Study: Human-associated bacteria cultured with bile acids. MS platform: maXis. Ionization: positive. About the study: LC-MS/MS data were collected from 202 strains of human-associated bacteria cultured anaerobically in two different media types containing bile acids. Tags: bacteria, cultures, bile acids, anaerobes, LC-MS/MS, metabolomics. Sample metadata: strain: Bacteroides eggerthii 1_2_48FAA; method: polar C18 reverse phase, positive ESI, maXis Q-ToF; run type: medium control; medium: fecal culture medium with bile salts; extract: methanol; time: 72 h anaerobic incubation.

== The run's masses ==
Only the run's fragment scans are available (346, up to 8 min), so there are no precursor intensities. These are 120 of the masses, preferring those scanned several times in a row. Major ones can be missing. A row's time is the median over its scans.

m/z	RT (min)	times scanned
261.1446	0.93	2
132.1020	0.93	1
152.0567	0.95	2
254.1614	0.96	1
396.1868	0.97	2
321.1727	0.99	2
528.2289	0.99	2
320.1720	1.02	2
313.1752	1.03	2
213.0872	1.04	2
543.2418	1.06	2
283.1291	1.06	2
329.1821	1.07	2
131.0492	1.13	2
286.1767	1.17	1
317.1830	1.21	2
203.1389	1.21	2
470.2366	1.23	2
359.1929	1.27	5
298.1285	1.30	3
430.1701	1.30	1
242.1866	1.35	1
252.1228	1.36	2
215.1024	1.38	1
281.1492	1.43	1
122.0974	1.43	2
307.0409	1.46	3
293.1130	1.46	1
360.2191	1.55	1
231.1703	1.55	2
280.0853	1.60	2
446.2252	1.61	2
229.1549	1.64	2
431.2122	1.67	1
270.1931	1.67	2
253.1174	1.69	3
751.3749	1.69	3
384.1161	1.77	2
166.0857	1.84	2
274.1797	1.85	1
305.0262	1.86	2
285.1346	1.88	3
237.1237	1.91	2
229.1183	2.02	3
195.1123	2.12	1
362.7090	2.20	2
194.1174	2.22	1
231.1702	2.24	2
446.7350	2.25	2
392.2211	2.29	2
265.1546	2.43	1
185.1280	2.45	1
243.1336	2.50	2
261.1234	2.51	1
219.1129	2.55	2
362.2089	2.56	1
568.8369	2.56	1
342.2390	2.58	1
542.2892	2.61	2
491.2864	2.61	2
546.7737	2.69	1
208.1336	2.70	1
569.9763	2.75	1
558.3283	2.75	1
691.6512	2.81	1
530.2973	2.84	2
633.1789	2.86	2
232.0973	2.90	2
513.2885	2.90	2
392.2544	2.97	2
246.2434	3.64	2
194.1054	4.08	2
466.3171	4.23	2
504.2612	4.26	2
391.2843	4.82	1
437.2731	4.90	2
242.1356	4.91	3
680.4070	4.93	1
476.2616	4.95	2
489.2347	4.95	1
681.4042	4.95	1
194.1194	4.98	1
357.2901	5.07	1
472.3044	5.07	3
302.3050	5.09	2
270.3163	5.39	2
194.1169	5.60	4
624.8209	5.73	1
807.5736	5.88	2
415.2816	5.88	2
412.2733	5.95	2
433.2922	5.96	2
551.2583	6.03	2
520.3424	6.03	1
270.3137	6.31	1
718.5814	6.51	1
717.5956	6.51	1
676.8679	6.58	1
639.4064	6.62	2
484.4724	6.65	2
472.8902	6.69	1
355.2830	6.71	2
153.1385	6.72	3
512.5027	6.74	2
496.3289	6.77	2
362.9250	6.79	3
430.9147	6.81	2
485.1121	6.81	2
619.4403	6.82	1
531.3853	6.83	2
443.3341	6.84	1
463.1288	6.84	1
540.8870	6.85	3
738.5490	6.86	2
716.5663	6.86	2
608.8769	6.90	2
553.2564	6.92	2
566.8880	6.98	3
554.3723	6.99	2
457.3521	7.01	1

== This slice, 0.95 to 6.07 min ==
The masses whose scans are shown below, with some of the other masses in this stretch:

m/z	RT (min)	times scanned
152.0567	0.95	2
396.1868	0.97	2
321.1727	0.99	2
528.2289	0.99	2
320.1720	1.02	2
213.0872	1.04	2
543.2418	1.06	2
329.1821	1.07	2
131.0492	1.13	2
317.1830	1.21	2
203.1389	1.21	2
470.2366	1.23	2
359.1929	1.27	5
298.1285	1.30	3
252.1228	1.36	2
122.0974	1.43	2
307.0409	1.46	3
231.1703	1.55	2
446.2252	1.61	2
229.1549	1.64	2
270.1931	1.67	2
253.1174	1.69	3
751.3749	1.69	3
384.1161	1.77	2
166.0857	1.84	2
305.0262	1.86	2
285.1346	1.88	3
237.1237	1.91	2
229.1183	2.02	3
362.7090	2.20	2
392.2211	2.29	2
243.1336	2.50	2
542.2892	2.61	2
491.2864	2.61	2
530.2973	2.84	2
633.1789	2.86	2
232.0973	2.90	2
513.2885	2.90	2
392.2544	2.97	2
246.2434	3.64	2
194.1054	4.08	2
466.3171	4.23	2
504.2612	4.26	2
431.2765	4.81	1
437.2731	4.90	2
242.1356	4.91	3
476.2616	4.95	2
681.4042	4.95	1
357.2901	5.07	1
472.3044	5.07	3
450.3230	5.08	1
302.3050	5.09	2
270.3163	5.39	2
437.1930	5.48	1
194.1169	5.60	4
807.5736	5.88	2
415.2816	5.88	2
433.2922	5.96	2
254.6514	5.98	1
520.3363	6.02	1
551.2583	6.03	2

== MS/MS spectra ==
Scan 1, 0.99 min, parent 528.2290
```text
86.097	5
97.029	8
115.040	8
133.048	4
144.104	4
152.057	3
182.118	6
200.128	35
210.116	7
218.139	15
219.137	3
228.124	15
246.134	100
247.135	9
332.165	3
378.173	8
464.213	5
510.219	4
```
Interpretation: Composition C21H38NO14+; not identified further.
Peaks: 86.097 = C5H12N+; 97.029 = C5H5O2+; 115.040 = C5H7O3+; 182.118 = C10H16NO2+; 200.128 = C10H18NO3+; 218.139 = C10H20NO4+; 228.124 = C11H18NO4+; 246.134 = C11H20NO5+; 464.213 = C20H34NO11+ loss of CH2O2 + H2O; 510.219 = C21H36NO13+ loss of H2O

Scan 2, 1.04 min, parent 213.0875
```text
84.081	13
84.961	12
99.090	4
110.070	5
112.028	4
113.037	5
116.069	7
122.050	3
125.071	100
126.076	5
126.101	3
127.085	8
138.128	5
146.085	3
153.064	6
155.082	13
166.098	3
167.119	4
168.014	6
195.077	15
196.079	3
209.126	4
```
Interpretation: Composition C9H13N2O4+; not identified further.
Peaks: 84.081 = C5H10N+ loss of C4H3NO4; 125.071 = C6H9N2O+ loss of C3H4O3; 155.082 = C7H11N2O2+ loss of C2H2O2; 195.077 = C9H11N2O3+ loss of H2O
Chance of each structure for C9H12N2O4 [M+H]+: O=C(O)CC1NC(=O)C2CCCN2C1=O 0.17; CC(=O)NC(Cc1cc(C)on1)C(=O)O (in silico) 0.04; not listed 0.79

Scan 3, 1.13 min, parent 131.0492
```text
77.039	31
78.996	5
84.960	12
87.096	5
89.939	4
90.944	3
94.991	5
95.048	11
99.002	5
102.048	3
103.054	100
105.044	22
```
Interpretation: Composition C9H7O+; not identified further.
Peaks: 77.039 = C6H5+ loss of C3H2O; 103.054 = C8H7+ loss of CO

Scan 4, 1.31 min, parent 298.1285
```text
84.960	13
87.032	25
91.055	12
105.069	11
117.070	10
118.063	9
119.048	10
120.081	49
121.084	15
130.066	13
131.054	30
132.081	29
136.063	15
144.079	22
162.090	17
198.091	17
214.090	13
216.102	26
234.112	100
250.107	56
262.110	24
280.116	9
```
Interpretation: C14H20NO6+; most likely C14H19NO6 as [M+H]+. No structure assigned.
Peaks: 91.055 = C7H7+; 105.069 = C8H9+ loss of C6H11NO6; 117.070 = C9H9+ loss of C5H11NO6; 120.081 = C8H10N+ loss of C6H10O6; 132.081 = C9H10N+ loss of C5H10O6; 162.090 = C10H12NO+ loss of C4H8O5; 198.091 = C13H12NO+; 216.102 = C13H14NO2+; 234.112 = C13H16NO3+ loss of CH2O2 + H2O; 250.107 = C13H16NO4+ loss of CH4O2
Chance of each structure for C14H19NO6 [M+H]+: O=C(O)C(Cc1ccccc1)NCC(=O)C(O)C(O)CO 0.22; O=C(O)C(Cc1ccccc1)NCC1(O)OCC(O)C1O 0.10; O=CC(NC(Cc1ccccc1)C(=O)O)C(O)C(O)CO (in silico) 0.03; not listed 0.65

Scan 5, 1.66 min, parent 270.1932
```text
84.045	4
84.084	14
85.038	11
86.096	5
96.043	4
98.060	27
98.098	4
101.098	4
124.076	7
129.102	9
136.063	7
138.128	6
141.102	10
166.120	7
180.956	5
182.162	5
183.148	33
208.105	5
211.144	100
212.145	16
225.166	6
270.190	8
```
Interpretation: C12H24N5O2+; most likely C12H23N5O2 as [M+H]+. No structure assigned.
Peaks: 84.045 = C4H6NO+ loss of C8H18N4O; 86.096 = C5H12N+ loss of C7H12N4O2; 98.060 = C5H8NO+ loss of C7H16N4O; 124.076 = C7H10NO+ loss of C5H14N4O; 129.102 = C6H13N2O+ loss of C6H11N3O; 136.063 = C5H6N5+; 138.128 = C9H16N+ loss of C3H8N4O2; 141.102 = C7H13N2O+ loss of C5H11N3O; 211.144 = C11H19N2O2+ loss of CH5N3; 270.190 = C12H24N5O2+ precursor
Chance of each structure for C12H23N5O2 [M+H]+: cyclo(L-Leu-Arg), CC(C)CC1NC(=O)C(CCCNC(=N)N)NC1=O 0.49; CCC(C)C1NC(=O)C(CCCNC(=N)N)NC1=O (in silico) 0.08; not listed 0.43

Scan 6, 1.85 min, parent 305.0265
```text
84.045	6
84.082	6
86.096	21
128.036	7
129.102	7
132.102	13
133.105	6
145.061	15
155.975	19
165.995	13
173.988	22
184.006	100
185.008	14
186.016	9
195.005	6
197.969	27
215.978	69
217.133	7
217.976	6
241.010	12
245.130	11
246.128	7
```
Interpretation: C10H13N2O5S2+; most likely C10H12N2O5S2 as [M+H]+. No structure assigned.
Peaks: 84.045 = C4H6NO+; 145.061 = C5H9N2O3+ loss of C5H4O2S2; 165.995 = C7H4NO2S+ loss of C3H9NO3S; 184.006 = C7H6NO3S+ loss of C3H7NO2S; 195.005 = C8H7N2S2+ loss of C2H6O5; 197.969 = C7H4NO2S2+ loss of C3H9NO3; 215.978 = C7H6NO3S2+ loss of C3H7NO2; 241.010 = C9H9N2O2S2+ loss of CH2O2 + H2O
Chance of each structure for C10H12N2O5S2 [M+H]+: NC(CSCCC(=O)c1nc(C(=O)O)cs1)C(=O)O (in silico) 0.22; not listed 0.78

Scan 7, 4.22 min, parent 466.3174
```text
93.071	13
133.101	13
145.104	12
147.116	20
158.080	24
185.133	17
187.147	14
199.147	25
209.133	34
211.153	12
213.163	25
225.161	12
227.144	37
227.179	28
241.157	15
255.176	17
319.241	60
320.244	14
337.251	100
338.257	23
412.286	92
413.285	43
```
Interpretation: Level 3: C26H43NO6 | [M+H]+ | glycocholic acid or isomer | CC(CCC(O)=NCC(=O)O)C1CCC2C3C(O)CC4CC(O)CCC4(C)C3CC(O)C12C.
Peaks: 133.101 = C10H13+; 147.116 = C11H15+; 158.080 = C7H12NO3+; 185.133 = C14H17+; 187.147 = C14H19+; 199.147 = C15H19+; 209.133 = C16H17+; 213.163 = C16H21+; 227.144 = C16H19O+; 227.179 = C17H23+; 241.157 = C17H21O+; 255.176 = C18H23O+; 319.241 = C24H31+; 337.251 = C24H33O+; 412.286 = C26H38NO3+ loss of 3 H2O

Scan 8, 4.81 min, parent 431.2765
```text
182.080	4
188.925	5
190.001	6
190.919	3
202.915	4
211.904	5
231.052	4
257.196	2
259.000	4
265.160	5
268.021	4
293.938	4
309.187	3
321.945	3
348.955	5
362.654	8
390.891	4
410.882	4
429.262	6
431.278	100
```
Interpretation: Composition C24H40NaO5+; not identified further. A better scan would help confirm this.

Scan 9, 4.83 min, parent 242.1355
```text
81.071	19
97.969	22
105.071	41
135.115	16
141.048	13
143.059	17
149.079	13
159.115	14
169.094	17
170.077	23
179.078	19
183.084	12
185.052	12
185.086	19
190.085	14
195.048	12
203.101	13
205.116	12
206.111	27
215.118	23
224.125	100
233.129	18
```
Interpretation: Precursor loses H2O to 224.125.

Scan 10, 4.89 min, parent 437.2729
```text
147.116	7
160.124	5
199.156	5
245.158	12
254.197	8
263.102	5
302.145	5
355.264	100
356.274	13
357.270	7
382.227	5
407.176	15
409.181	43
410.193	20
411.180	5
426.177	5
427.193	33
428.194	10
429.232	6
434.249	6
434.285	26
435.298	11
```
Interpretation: Best ion formula, uncertain: C25H41O4S+. A better scan would help confirm this. Some main peaks are unassigned, so the spectrum may be mixed.

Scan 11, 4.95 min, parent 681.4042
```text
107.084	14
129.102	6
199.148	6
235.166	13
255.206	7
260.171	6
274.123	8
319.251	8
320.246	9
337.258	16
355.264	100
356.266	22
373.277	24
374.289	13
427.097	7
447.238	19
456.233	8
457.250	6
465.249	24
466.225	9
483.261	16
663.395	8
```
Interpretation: Best ion formula, uncertain: C36H58NO11+. The selected precursor is its M+1 isotope peak.

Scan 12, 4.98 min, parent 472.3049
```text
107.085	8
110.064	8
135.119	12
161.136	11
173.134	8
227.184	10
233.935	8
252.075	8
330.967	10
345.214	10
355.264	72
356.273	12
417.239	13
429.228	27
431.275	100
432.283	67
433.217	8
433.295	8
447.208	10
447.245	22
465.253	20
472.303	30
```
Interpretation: Tentatively glycodeoxycholic acid, CC(CCC(=O)NCC(=O)O)C1CCC2C3CCC4CC(O)CCC4(C)C3CC(O)C12C or a related isomer (C26H43NO5, [M+Na]+). A better scan would help confirm this.
Peaks: 107.085 = C8H11+; 355.264 = C24H35O2+; 356.273 = C24H36O2+•; 431.275 = C24H40NaO5+ loss of C2H3N; 432.283 = C24H41NaO5+•; 472.303 = C26H43NNaO5+ precursor
Chance of each structure for C26H43NO5 [M+Na]+: glycodeoxycholic acid, CC(CCC(=O)NCC(=O)O)C1CCC2C3CCC4CC(O)CCC4(C)C3CC(O)C12C 0.23; CC(CCC(=O)O)C1CCC2C3CCC4CC(OC(=O)CN)CCC4(C)C3CC(O)C12C 0.05; not listed 0.72

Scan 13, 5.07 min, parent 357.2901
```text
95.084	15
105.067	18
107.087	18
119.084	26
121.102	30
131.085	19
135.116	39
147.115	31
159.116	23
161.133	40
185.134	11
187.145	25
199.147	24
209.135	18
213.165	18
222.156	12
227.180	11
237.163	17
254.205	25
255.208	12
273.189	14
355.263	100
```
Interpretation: Low-mass fragments fit 161.133 C12H17+, 159.116 C12H15+, 135.116 C10H15+, 131.085 C10H11+, 121.102 C9H13+.

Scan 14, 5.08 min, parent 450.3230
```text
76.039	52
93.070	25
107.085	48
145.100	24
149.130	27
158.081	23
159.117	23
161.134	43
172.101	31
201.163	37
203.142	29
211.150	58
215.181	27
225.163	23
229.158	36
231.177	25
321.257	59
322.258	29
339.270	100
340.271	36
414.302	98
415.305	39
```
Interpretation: Appears at about the same time as scan 12, and together they fit one molecule, C26H43NO5, as [M+Na]+ there and [M+H]+ here. [M+H]+ of C26H43NO5: glycodeoxycholic acid, CC(CCC(=O)NCC(=O)O)C1CCC2C3CCC4CC(O)CCC4(C)C3CC(O)C12C, or an isomer much like it.
Peaks: 76.039 = C2H6NO2+; 93.070 = C7H9+; 107.085 = C8H11+; 158.081 = C7H12NO3+; 159.117 = C12H15+; 201.163 = C15H21+; 225.163 = C17H21+; 229.158 = C16H21O+; 321.257 = C24H33+; 339.270 = C24H35O+; 414.302 = C26H40NO3+ loss of 2 H2O
Chance of each structure for C26H43NO5 [M+H]+: glycodeoxycholic acid, CC(CCC(=O)NCC(=O)O)C1CCC2C3CCC4CC(O)CCC4(C)C3CC(O)C12C 0.46; Glycoursodeoxycholic acid, CC(CCC(=O)NCC(=O)O)C1CCC2C3C(O)CC4CC(O)CCC4(C)C3CCC12C 0.11; Glycohyodeoxycholic acid, CC(CCC(=O)NCC(=O)O)C1CCC2C3CC(O)C4CC(O)CCC4(C)C3CCC12C 0.05; not listed 0.38

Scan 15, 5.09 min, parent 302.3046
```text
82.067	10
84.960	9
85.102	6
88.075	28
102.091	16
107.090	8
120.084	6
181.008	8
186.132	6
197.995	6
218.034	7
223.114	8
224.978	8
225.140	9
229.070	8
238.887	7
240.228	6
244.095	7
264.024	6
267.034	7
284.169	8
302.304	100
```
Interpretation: Best ion formula, uncertain: C18H40NO2+.

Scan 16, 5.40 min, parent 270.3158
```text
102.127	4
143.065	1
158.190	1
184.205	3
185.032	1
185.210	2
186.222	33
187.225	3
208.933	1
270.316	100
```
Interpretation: Composition C18H40N+; not identified further. A better scan would help confirm this.
Peaks: 102.127 = C6H16N+ loss of C12H24; 184.205 = C12H26N+ loss of C6H14; 186.222 = C12H28N+ loss of C6H12; 270.316 = C18H40N+ precursor

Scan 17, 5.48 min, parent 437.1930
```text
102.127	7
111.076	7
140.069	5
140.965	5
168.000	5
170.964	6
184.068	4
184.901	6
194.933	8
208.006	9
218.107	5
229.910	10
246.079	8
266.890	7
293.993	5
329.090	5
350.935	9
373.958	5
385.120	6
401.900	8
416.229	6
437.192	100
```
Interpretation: Best ion formula, uncertain: C24H30NaO6+. A better scan would help confirm this.

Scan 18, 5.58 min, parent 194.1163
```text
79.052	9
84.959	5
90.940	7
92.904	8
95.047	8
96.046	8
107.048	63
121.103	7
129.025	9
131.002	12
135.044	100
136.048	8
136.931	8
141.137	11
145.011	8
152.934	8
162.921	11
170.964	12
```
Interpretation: Composition C11H16NO2+; not identified further. A better scan would help confirm this.
Peaks: 107.048 = C7H7O+ loss of C4H9NO; 135.044 = C8H7O2+ loss of C3H9N

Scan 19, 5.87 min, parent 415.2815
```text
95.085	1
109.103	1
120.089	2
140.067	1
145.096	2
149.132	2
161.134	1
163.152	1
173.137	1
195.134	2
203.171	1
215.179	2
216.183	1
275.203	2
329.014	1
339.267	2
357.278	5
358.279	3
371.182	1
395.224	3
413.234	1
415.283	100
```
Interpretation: Tentatively Deoxycholic acid, CC(CCC(=O)O)C1CCC2C3CCC4CC(O)CCC4(C)C3CC(O)C12C or a related isomer (C24H40O4, [M+Na]+).

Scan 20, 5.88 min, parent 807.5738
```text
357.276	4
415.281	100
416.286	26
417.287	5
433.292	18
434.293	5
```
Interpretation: Elutes with scan 19, and together they fit one molecule, C24H40O4, as [M+Na]+ there and [2M+Na]+ here. The ion is then C48H80NaO8+.
Peaks: 357.276 = C22H38NaO2+; 415.281 = C24H40NaO4+; 433.292 = C24H42NaO5+

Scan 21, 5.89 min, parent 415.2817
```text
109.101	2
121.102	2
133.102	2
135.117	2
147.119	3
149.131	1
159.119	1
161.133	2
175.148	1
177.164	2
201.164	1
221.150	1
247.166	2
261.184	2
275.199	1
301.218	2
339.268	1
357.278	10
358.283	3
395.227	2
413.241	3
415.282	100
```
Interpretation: [M+Na]+ of C24H40O4: ChenoDeoxyCholic acid, CC(CCC(=O)O)C1CCC2C3C(O)CC4CC(O)CCC4(C)C3CCC12C, or an isomer much like it.
Peaks: 109.101 = C8H13+; 121.102 = C9H13+; 133.102 = C10H13+; 135.117 = C10H15+; 161.133 = C12H17+; 175.148 = C13H19+; 177.164 = C13H21+; 201.164 = C15H21+; 247.166 = C14H24NaO2+ loss of C10H16O2; 339.268 = C24H35O+; 415.282 = C24H40NaO4+ precursor

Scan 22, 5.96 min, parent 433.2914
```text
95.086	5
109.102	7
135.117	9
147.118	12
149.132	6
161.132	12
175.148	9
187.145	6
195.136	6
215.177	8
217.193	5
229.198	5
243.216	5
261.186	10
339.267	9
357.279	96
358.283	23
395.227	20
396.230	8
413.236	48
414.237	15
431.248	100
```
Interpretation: Composition C24H42NaO5+; not identified further. Another ion of the same compound would help confirm this. Some main peaks are unassigned, so the spectrum may be mixed.

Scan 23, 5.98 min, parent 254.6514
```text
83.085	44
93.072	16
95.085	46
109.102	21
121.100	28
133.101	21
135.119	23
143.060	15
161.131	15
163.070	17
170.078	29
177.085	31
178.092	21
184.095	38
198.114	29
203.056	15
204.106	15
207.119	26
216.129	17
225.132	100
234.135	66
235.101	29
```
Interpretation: No annotation.

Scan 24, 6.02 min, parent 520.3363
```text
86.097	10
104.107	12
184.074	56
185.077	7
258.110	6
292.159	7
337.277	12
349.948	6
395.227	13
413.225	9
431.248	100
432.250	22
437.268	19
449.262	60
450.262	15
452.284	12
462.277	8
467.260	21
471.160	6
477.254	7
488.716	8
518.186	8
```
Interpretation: Composition C26H51NO7P+; not identified further. A better scan would help confirm this.

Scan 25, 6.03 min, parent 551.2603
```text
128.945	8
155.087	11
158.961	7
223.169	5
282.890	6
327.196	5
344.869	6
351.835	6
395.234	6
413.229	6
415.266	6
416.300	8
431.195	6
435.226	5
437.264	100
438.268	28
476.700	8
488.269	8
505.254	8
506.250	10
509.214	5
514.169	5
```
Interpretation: Best ion formula, uncertain: C30H40NaO8+. A better scan would help confirm this.
Peaks: 223.169 = C14H23O2+; 327.196 = C21H27O3+; 395.234 = C27H32NaO+ loss of C3H8O7; 413.229 = C23H34NaO5+ loss of C7H6O3; 437.264 = C26H38NaO4+ loss of C4H2O4; 505.254 = C29H38NaO6+ loss of CH2O2; 509.214 = C27H34NaO8+ loss of C3H6

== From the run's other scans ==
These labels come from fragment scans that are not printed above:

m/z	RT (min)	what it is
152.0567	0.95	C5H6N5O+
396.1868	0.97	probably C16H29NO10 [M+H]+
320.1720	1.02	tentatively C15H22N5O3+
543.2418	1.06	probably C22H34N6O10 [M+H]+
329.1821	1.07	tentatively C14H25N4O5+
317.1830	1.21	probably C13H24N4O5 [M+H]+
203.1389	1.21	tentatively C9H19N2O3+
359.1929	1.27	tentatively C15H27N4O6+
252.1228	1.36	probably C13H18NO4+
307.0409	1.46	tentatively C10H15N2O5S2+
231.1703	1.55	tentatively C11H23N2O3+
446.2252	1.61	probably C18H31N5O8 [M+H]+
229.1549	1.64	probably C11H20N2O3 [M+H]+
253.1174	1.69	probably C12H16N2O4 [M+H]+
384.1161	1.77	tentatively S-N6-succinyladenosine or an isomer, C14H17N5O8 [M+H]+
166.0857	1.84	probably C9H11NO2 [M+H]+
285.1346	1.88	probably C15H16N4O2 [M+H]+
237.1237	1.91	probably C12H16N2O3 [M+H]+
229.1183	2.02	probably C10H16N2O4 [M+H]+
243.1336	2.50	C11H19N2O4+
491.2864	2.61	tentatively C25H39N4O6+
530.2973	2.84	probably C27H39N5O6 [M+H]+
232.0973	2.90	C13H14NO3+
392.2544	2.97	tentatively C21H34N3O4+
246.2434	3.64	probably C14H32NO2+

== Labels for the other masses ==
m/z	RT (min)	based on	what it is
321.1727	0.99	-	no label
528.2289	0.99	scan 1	C21H38NO14+
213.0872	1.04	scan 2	C9H13N2O4+
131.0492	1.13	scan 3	C9H7O+
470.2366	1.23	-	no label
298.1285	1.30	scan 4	probably C14H19NO6 [M+H]+
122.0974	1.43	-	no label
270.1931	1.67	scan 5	probably C12H23N5O2 [M+H]+
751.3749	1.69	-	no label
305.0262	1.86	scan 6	probably C10H12N2O5S2 [M+H]+
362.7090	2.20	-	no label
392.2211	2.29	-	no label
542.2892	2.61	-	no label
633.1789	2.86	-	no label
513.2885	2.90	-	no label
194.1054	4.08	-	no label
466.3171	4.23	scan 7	tentatively glycocholic acid or an isomer, C26H43NO6 [M+H]+
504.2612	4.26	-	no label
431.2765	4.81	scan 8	probably C24H40NaO5+
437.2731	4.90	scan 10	tentatively C25H41O4S+ (the spectrum may be mixed)
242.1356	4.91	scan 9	no label
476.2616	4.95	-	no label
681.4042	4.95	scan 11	perhaps an isotope peak of C36H58NO11+
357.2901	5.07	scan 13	no label
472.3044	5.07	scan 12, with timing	probably [M+Na]+ of the molecule that gives 450.3230 (glycodeoxycholic acid or an isomer)
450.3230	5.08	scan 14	glycodeoxycholic acid or an isomer, C26H43NO5 [M+H]+
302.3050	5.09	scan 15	tentatively C18H40NO2+
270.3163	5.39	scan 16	probably C18H40N+
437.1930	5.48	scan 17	tentatively C24H30NaO6+
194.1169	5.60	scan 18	probably C11H16NO2+
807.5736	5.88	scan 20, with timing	probably [2M+Na]+ of the molecule that gives 415.2816 (ChenoDeoxyCholic acid or an isomer)
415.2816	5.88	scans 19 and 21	ChenoDeoxyCholic acid or an isomer, C24H40O4 [M+Na]+
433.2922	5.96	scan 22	probably C24H42NaO5+ (the spectrum may be mixed)
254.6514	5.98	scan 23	no label
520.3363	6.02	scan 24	probably C26H51NO7P+
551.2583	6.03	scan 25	tentatively C30H40NaO8+

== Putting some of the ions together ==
- At 5.08 min, 2 masses probably come from one molecule, glycodeoxycholic acid or an isomer (C26H43NO5): 450.3230 [M+H]+ and 472.3044 [M+Na]+.
- At 5.88 min, 2 masses probably come from one molecule, ChenoDeoxyCholic acid or an isomer (C24H40O4): 415.2816 [M+Na]+ and 807.5736 [2M+Na]+.